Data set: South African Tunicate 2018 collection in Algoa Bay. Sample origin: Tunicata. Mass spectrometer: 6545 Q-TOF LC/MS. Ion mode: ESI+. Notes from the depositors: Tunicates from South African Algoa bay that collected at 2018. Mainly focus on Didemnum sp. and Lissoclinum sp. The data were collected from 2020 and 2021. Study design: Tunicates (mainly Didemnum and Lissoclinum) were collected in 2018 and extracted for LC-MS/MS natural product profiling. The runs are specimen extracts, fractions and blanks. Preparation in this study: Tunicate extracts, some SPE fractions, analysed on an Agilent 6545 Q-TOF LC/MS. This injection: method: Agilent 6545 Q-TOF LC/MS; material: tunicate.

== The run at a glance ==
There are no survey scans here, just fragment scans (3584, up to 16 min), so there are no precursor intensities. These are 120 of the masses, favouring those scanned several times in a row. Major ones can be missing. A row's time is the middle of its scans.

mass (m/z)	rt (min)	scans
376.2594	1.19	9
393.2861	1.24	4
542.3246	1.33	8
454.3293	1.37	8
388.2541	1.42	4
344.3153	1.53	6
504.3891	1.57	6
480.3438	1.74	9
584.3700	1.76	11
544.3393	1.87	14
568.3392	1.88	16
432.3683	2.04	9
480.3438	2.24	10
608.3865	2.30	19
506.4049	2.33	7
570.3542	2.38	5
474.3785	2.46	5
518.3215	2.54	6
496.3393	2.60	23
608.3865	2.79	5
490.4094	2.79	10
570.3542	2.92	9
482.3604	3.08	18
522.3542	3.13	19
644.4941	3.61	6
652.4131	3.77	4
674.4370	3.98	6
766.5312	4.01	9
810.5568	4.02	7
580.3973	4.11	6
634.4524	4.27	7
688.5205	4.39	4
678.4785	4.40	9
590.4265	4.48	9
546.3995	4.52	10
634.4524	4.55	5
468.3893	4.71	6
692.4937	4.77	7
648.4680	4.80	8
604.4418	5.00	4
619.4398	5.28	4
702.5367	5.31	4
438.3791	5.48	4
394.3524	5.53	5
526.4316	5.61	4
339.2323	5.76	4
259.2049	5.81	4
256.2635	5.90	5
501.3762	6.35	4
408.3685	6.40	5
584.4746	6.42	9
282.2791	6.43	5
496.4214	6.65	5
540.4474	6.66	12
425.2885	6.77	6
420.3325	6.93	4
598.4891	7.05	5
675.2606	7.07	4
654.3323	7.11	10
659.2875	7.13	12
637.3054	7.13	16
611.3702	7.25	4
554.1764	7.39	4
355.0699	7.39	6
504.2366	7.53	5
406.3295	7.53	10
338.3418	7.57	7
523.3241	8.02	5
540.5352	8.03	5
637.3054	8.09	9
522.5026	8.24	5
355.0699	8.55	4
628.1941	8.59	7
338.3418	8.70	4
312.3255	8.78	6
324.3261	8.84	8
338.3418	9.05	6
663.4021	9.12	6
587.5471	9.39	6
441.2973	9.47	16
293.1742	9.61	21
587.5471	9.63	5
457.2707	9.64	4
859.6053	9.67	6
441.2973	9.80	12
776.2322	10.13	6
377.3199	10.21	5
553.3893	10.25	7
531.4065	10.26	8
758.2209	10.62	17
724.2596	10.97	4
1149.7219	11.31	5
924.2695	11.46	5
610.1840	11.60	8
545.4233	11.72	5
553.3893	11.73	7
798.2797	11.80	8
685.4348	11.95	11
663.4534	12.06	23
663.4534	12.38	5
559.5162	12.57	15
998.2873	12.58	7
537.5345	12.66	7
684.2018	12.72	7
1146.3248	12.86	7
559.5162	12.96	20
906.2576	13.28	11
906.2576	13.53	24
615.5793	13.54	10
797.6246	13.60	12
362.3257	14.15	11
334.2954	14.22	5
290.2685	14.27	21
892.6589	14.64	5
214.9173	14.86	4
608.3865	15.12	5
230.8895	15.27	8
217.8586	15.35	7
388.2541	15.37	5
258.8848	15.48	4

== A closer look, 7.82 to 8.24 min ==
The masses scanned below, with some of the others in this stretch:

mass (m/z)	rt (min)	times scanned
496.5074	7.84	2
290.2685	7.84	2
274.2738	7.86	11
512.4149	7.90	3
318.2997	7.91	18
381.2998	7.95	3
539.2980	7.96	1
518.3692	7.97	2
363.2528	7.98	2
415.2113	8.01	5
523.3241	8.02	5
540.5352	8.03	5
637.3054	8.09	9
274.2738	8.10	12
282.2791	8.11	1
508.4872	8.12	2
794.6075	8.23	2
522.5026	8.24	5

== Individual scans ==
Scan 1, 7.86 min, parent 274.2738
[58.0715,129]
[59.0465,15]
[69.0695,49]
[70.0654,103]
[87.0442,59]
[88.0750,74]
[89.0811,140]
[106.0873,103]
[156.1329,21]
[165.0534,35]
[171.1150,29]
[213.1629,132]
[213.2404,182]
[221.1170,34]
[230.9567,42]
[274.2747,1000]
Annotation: Composition C16H36NO2+; not identified further. A better scan would help confirm this.

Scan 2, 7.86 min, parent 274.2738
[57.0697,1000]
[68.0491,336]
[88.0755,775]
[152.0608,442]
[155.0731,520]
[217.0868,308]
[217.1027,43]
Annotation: Composition C16H36NO2+; not identified further.
Assigned peaks:
  88.0755 C4H10NO+
  68.0491 C4H6N+
  57.0697 C4H9+

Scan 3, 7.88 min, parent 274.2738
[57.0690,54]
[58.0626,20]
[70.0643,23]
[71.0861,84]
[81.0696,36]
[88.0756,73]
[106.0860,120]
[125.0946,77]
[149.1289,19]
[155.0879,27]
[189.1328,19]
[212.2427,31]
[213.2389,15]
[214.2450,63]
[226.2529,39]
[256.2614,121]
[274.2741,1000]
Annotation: Composition C16H36NO2+; not identified further.
Assigned peaks:
  274.2741 precursor
  226.2529 C15H32N+ (CH4O2 lost)
  106.0860 C4H12NO2+
  88.0756 C4H10NO+
  81.0696 C6H9+
  71.0861 C5H11+
  70.0643 C4H8N+
  57.0690 C4H9+

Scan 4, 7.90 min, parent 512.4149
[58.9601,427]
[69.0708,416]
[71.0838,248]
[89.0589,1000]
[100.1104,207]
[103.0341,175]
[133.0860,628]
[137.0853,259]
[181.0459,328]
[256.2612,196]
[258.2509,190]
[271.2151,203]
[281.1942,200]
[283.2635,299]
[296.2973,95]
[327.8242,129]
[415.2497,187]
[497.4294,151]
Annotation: By mass alone: 133.0860 C6H13O3+, 89.0589 C4H9O2+. Possible markers: 133.0860 (polyethylene glycol unit), 89.0589 (polyethylene glycol unit). No confident formula. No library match.

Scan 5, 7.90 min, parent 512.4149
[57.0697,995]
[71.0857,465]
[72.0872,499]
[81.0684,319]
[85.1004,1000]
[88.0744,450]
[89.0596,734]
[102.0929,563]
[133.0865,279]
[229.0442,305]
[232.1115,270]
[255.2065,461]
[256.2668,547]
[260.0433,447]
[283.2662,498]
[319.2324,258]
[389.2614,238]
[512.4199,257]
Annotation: Best ion formula, uncertain: C26H58NO8+.

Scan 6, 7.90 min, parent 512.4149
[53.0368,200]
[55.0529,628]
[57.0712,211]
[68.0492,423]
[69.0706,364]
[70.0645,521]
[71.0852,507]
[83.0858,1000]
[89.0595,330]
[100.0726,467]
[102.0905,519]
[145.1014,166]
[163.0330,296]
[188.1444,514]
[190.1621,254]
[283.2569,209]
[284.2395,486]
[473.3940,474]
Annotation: By mass alone: 145.1014 C11H13+, 89.0595 C4H9O2+, 83.0858 C6H11+, 71.0852 C5H11+, 70.0645 C4H8N+, 69.0706 C5H9+, 68.0492 C4H6N+. Possible markers: 89.0595 (polyethylene glycol unit), 70.0645 (proline immonium). No confident formula. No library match.

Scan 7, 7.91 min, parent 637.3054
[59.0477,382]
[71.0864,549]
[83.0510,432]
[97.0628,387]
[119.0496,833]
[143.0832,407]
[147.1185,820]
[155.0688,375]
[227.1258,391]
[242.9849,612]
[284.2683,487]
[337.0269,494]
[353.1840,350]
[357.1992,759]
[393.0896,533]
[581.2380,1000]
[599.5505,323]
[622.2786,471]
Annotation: No confident formula. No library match.

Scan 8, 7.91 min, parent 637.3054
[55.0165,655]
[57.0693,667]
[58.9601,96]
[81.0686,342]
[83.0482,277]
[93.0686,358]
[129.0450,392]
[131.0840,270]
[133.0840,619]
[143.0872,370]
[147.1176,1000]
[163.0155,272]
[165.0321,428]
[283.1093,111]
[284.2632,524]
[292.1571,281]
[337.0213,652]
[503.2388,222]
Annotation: By mass alone: 147.1176 C11H15+, 129.0450 C8H5N2+, 57.0693 C4H9+. No confident formula. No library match.

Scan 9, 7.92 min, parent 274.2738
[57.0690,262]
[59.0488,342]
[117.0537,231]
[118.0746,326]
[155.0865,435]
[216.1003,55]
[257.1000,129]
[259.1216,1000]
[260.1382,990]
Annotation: Best ion formula, uncertain: C16H36NO2+. Some main peaks are unassigned, so the spectrum may be mixed.

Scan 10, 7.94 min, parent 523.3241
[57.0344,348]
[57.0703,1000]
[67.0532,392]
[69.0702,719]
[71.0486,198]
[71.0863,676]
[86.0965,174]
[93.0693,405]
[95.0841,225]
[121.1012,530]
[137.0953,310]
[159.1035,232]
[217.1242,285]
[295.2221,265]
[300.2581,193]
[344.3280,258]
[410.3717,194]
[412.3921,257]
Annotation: By mass alone: 121.1012 C9H13+, 93.0693 C7H9+, 86.0965 C5H12N+, 71.0863 C5H11+, 69.0702 C5H9+, 57.0703 C4H9+, 57.0344 C3H5O+. Possible markers: 86.0965 (leucine or isoleucine immonium). No confident formula. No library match.

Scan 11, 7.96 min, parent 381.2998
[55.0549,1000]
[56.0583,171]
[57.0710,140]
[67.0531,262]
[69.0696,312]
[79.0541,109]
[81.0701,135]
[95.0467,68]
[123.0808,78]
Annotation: Best ion formula, uncertain: C23H41O4+. A better scan would help confirm this.
Assigned peaks:
  123.0808 C8H11O+
  81.0701 C6H9+
  79.0541 C6H7+
  69.0696 C5H9+
  55.0549 C4H7+

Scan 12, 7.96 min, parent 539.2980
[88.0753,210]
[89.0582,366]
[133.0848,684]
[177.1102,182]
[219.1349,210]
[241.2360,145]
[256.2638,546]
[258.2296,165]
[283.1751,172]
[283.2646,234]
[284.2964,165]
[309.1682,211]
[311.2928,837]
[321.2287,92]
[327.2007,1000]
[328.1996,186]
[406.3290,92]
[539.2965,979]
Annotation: Best ion formula, uncertain: C27H48KO8+. Another ion of the same compound would help confirm this.

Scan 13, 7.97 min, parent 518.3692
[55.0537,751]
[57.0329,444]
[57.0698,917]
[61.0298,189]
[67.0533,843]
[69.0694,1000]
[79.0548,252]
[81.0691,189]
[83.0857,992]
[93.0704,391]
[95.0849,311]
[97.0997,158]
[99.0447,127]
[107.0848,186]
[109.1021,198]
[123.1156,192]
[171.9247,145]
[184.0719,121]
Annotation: C27H52NO8+; most likely C27H48O8 as [M+NH4]+. No structure assigned. A better scan would help confirm this.
Assigned peaks:
  107.0848 C8H11+
  99.0447 C5H7O2+
  95.0849 C7H11+
  93.0704 C7H9+
  83.0857 C6H11+
  81.0691 C6H9+
  79.0548 C6H7+
  69.0694 C5H9+
  67.0533 C5H7+
  57.0698 C4H9+
  57.0329 C3H5O+
  55.0537 C4H7+
Candidates for C27H48O8 [M+NH4]+, with the chance of each:
  0.20 2,3-diacetyloxypropyl 12-acetyloxyoctadecanoate, CCCCCCC(CCCCCCCCCCC(=O)OCC(COC(C)=O)OC(C)=O)OC(C)=O
  0.07 1,3-diacetyloxypropan-2-yl 10-acetyloxyoctadecanoate, CCCCCCCCC(CCCCCCCCC(=O)OC(COC(C)=O)COC(C)=O)OC(C)=O
  0.06 CCCCCCCC(CCCCCCCCCC(=O)OCC(COC(C)=O)OC(C)=O)OC(C)=O
  0.06 2,3-diacetyloxypropyl 10-acetyloxyoctadecanoate, CCCCCCCCC(CCCCCCCCC(=O)OCC(COC(C)=O)OC(C)=O)OC(C)=O
  0.04 2,3-diacetyloxypropyl 9-acetyloxyoctadecanoate, CCCCCCCCCC(CCCCCCCC(=O)OCC(COC(C)=O)OC(C)=O)OC(C)=O
  0.57 something else

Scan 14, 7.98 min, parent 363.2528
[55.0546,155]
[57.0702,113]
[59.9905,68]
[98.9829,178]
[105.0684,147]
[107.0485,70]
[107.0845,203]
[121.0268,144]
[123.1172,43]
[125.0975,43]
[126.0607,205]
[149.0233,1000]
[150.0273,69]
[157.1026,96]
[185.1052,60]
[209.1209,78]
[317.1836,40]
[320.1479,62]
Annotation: Diheptyl phthalate, CCCCCCCOC(=O)c1ccccc1C(=O)OCCCCCCC or a close isomer (C22H34O4, [M+H]+). Likely class: Benzene and substituted derivatives.
Assigned peaks:
  149.0233 C8H5O3+
  123.1172 C9H15+
  107.0845 C8H11+
  107.0485 C7H7O+
  57.0702 C4H9+
  55.0546 C4H7+
Candidates for C22H34O4 [M+H]+, with the chance of each:
  0.16 Diheptyl phthalate, CCCCCCCOC(=O)c1ccccc1C(=O)OCCCCCCC
  0.06 Diisoheptyl phthalate, CC(C)CCCCOC(=O)c1ccccc1C(=O)OCCCCC(C)C
  0.05 2-tetradecoxycarbonylbenzoic acid, CCCCCCCCCCCCCCOC(=O)c1ccccc1C(=O)O
  0.04 2-O-nonyl 1-O-pentyl benzene-1,2-dicarboxylate, CCCCCCCCCOC(=O)c1ccccc1C(=O)OCCCCC
  0.04 2-O-(9-methyldecyl) 1-O-propyl benzene-1,2-dicarboxylate, CCCOC(=O)c1ccccc1C(=O)OCCCCCCCCC(C)C
  0.65 something else

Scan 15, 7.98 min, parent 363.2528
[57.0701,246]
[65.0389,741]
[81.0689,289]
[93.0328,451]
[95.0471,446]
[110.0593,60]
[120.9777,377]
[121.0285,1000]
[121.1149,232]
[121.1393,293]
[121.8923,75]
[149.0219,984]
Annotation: C22H35O4+; most likely C22H34O4 as [M+H]+. No structure assigned. Likely class: Benzene and substituted derivatives. A better scan would help confirm this.
Assigned peaks:
  121.0285 C7H5O2+
  93.0328 C6H5O+
  81.0689 C6H9+
  65.0389 C5H5+
  57.0701 C4H9+
Candidates for C22H34O4 [M+H]+, with the chance of each:
  0.24 Diisoheptyl phthalate, CC(C)CCCCOC(=O)c1ccccc1C(=O)OCCCCC(C)C
  0.10 Diheptyl phthalate, CCCCCCCOC(=O)c1ccccc1C(=O)OCCCCCCC
  0.06 2-tetradecoxycarbonylbenzoic acid, CCCCCCCCCCCCCCOC(=O)c1ccccc1C(=O)O
  0.60 something else

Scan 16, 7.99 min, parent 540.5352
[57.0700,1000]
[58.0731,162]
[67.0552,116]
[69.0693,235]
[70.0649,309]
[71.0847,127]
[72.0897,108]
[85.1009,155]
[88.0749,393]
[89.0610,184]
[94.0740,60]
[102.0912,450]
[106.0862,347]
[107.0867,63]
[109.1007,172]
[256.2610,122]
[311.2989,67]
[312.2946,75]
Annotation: Best ion formula, uncertain: C34H70NO3+.
Assigned peaks:
  109.1007 C8H13+
  106.0862 C4H12NO2+
  102.0912 C5H12NO+
  88.0749 C4H10NO+
  85.1009 C6H13+
  71.0847 C5H11+
  70.0649 C4H8N+
  69.0693 C5H9+
  67.0552 C5H7+
  57.0700 C4H9+

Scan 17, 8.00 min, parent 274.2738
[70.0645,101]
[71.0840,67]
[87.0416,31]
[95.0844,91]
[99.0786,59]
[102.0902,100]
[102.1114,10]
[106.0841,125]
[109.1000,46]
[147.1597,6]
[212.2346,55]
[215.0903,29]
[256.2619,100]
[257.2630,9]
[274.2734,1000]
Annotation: Composition C16H36NO2+; not identified further.

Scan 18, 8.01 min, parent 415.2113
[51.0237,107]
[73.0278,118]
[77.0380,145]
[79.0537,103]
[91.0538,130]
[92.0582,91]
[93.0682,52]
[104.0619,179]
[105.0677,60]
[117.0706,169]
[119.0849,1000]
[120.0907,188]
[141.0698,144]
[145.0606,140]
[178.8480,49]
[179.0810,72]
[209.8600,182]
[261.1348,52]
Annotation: Best ion formula, uncertain: C24H31O6+.
Assigned peaks:
  141.0698 C11H9+
  119.0849 C9H11+
  117.0706 C9H9+
  104.0619 C8H8+•
  91.0538 C7H7+
  79.0537 C6H7+
  77.0380 C6H5+
  73.0278 C3H5O2+
  51.0237 C4H3+

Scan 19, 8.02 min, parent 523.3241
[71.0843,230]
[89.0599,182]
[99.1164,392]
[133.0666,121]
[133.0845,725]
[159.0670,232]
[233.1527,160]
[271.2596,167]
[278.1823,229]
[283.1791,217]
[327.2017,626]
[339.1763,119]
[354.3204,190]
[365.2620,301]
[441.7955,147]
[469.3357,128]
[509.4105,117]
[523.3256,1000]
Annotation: Appears at about the same time as scan 13, and the two masses fit one molecule, C27H48O8, as [M+NH4]+ there and [M+Na]+ here. The ion is then C27H48NaO8+.

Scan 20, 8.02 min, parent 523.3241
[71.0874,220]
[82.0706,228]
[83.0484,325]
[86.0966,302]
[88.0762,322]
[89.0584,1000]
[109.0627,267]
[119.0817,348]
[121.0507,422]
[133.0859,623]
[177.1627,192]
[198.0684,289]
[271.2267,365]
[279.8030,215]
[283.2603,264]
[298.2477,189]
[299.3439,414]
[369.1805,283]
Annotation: Elutes with scan 13, and together they fit one molecule, C27H48O8, as [M+NH4]+ there and [M+Na]+ here. Going by this scan only: By mass alone: 133.0859 C6H13O3+, 88.0762 C4H10NO+, 86.0966 C5H12N+. Possible markers: 133.0859 (polyethylene glycol unit), 86.0966 (leucine or isoleucine immonium). No confident formula. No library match.

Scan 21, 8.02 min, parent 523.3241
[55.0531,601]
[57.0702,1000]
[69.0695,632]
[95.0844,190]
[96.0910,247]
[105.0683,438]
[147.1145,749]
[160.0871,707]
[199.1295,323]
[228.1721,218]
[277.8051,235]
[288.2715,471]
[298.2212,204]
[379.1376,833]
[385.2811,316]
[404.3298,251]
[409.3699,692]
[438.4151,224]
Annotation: Elutes with scan 13, and the two masses fit one molecule, C27H48O8, as [M+NH4]+ there and [M+Na]+ here. The ion is then C27H48NaO8+.

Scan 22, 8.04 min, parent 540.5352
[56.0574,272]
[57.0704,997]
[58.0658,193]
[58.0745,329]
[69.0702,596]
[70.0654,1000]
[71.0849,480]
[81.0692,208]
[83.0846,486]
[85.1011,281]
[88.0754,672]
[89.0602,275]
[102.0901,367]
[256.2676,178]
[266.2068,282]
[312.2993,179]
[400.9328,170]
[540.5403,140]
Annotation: Best ion formula, uncertain: C34H70NO3+. A better scan would help confirm this.
Assigned peaks:
  540.5403 precursor
  88.0754 C4H10NO+
  85.1011 C6H13+
  83.0846 C6H11+
  81.0692 C6H9+
  71.0849 C5H11+
  70.0654 C4H8N+
  69.0702 C5H9+
  58.0658 C3H8N+
  57.0704 C4H9+

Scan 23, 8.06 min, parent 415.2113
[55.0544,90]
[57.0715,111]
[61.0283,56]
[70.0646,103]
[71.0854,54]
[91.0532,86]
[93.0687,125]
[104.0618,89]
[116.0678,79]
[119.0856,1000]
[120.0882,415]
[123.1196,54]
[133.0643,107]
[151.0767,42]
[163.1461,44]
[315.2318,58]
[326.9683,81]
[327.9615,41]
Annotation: By mass alone: 119.0856 C9H11+, 71.0854 C5H11+, 70.0646 C4H8N+, 61.0283 C2H5O2+, 55.0544 C4H7+. No confident formula. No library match.

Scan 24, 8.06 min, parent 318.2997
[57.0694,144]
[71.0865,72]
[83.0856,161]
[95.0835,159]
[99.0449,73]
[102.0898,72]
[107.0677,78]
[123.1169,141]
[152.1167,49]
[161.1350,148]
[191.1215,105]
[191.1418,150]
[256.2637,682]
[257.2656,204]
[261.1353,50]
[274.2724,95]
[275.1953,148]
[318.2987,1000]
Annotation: Composition C18H40NO3+; not identified further.
Assigned peaks:
  318.2987 precursor
  274.2724 C16H36NO2+ (C2H4O lost)
  256.2637 C16H34NO+ (C2H6O2 lost)
  123.1169 C9H15+
  99.0449 C5H7O2+
  83.0856 C6H11+
  57.0694 C4H9+
Candidates for C18H36O3 [M+NH4]+, with the chance of each:
  0.17 2-hydroxyoctadecanoate, CCCCCCCCCCCCCCCCC(O)C(=O)O
  0.83 something else

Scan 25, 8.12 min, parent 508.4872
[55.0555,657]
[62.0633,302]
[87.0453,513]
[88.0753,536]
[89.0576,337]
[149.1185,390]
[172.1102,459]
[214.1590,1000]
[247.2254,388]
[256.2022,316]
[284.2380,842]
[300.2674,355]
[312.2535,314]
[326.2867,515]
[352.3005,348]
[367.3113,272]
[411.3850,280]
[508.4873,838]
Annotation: By mass alone: 88.0753 C4H10NO+. No confident formula. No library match.

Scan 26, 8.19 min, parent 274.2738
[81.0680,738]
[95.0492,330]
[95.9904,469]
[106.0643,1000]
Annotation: Best ion formula, uncertain: C16H36NO2+.

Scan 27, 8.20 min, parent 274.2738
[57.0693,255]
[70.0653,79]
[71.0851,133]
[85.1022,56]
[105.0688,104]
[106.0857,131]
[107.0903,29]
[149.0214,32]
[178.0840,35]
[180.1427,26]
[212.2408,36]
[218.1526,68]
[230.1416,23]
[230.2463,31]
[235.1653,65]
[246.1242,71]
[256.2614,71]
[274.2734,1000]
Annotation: C16H36NO2+; most likely C16H35NO2 as [M+H]+. No structure assigned.

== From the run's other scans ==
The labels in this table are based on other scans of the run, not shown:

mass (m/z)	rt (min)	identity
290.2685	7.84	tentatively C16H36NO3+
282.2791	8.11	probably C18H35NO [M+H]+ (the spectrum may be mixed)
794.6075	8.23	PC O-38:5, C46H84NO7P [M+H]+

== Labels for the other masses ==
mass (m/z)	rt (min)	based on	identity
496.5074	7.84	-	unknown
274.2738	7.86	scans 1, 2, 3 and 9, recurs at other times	probably C16H36NO2+ (perhaps background, or a peak's tail)
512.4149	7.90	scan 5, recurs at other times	tentatively C26H58NO8+ (perhaps background, or a peak's tail)
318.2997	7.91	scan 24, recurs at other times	C18H40NO3+ (perhaps background, or a peak's tail)
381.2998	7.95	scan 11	tentatively C23H41O4+
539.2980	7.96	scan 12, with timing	probably [M+K]+ of the molecule that gives 518.3692 (C27H48O8)
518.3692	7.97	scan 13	probably C27H48O8 [M+NH4]+
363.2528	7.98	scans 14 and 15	Diheptyl phthalate or an isomer, C22H34O4 [M+H]+, usually a lab contaminant
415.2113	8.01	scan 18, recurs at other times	tentatively C24H31O6+ (perhaps background, or a peak's tail)
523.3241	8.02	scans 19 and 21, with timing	probably [M+Na]+ of the molecule that gives 518.3692 (C27H48O8)
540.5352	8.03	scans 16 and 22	tentatively C34H70NO3+
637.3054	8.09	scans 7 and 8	unknown
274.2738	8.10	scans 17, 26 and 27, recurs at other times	probably C16H35NO2 [M+H]+ (perhaps background, or a peak's tail)
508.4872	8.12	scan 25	unknown
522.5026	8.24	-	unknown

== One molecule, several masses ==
- At 7.97 min, 3 masses probably come from one molecule, C27H48O8: 518.3692 [M+NH4]+, 523.3241 [M+Na]+ and 539.2980 [M+K]+.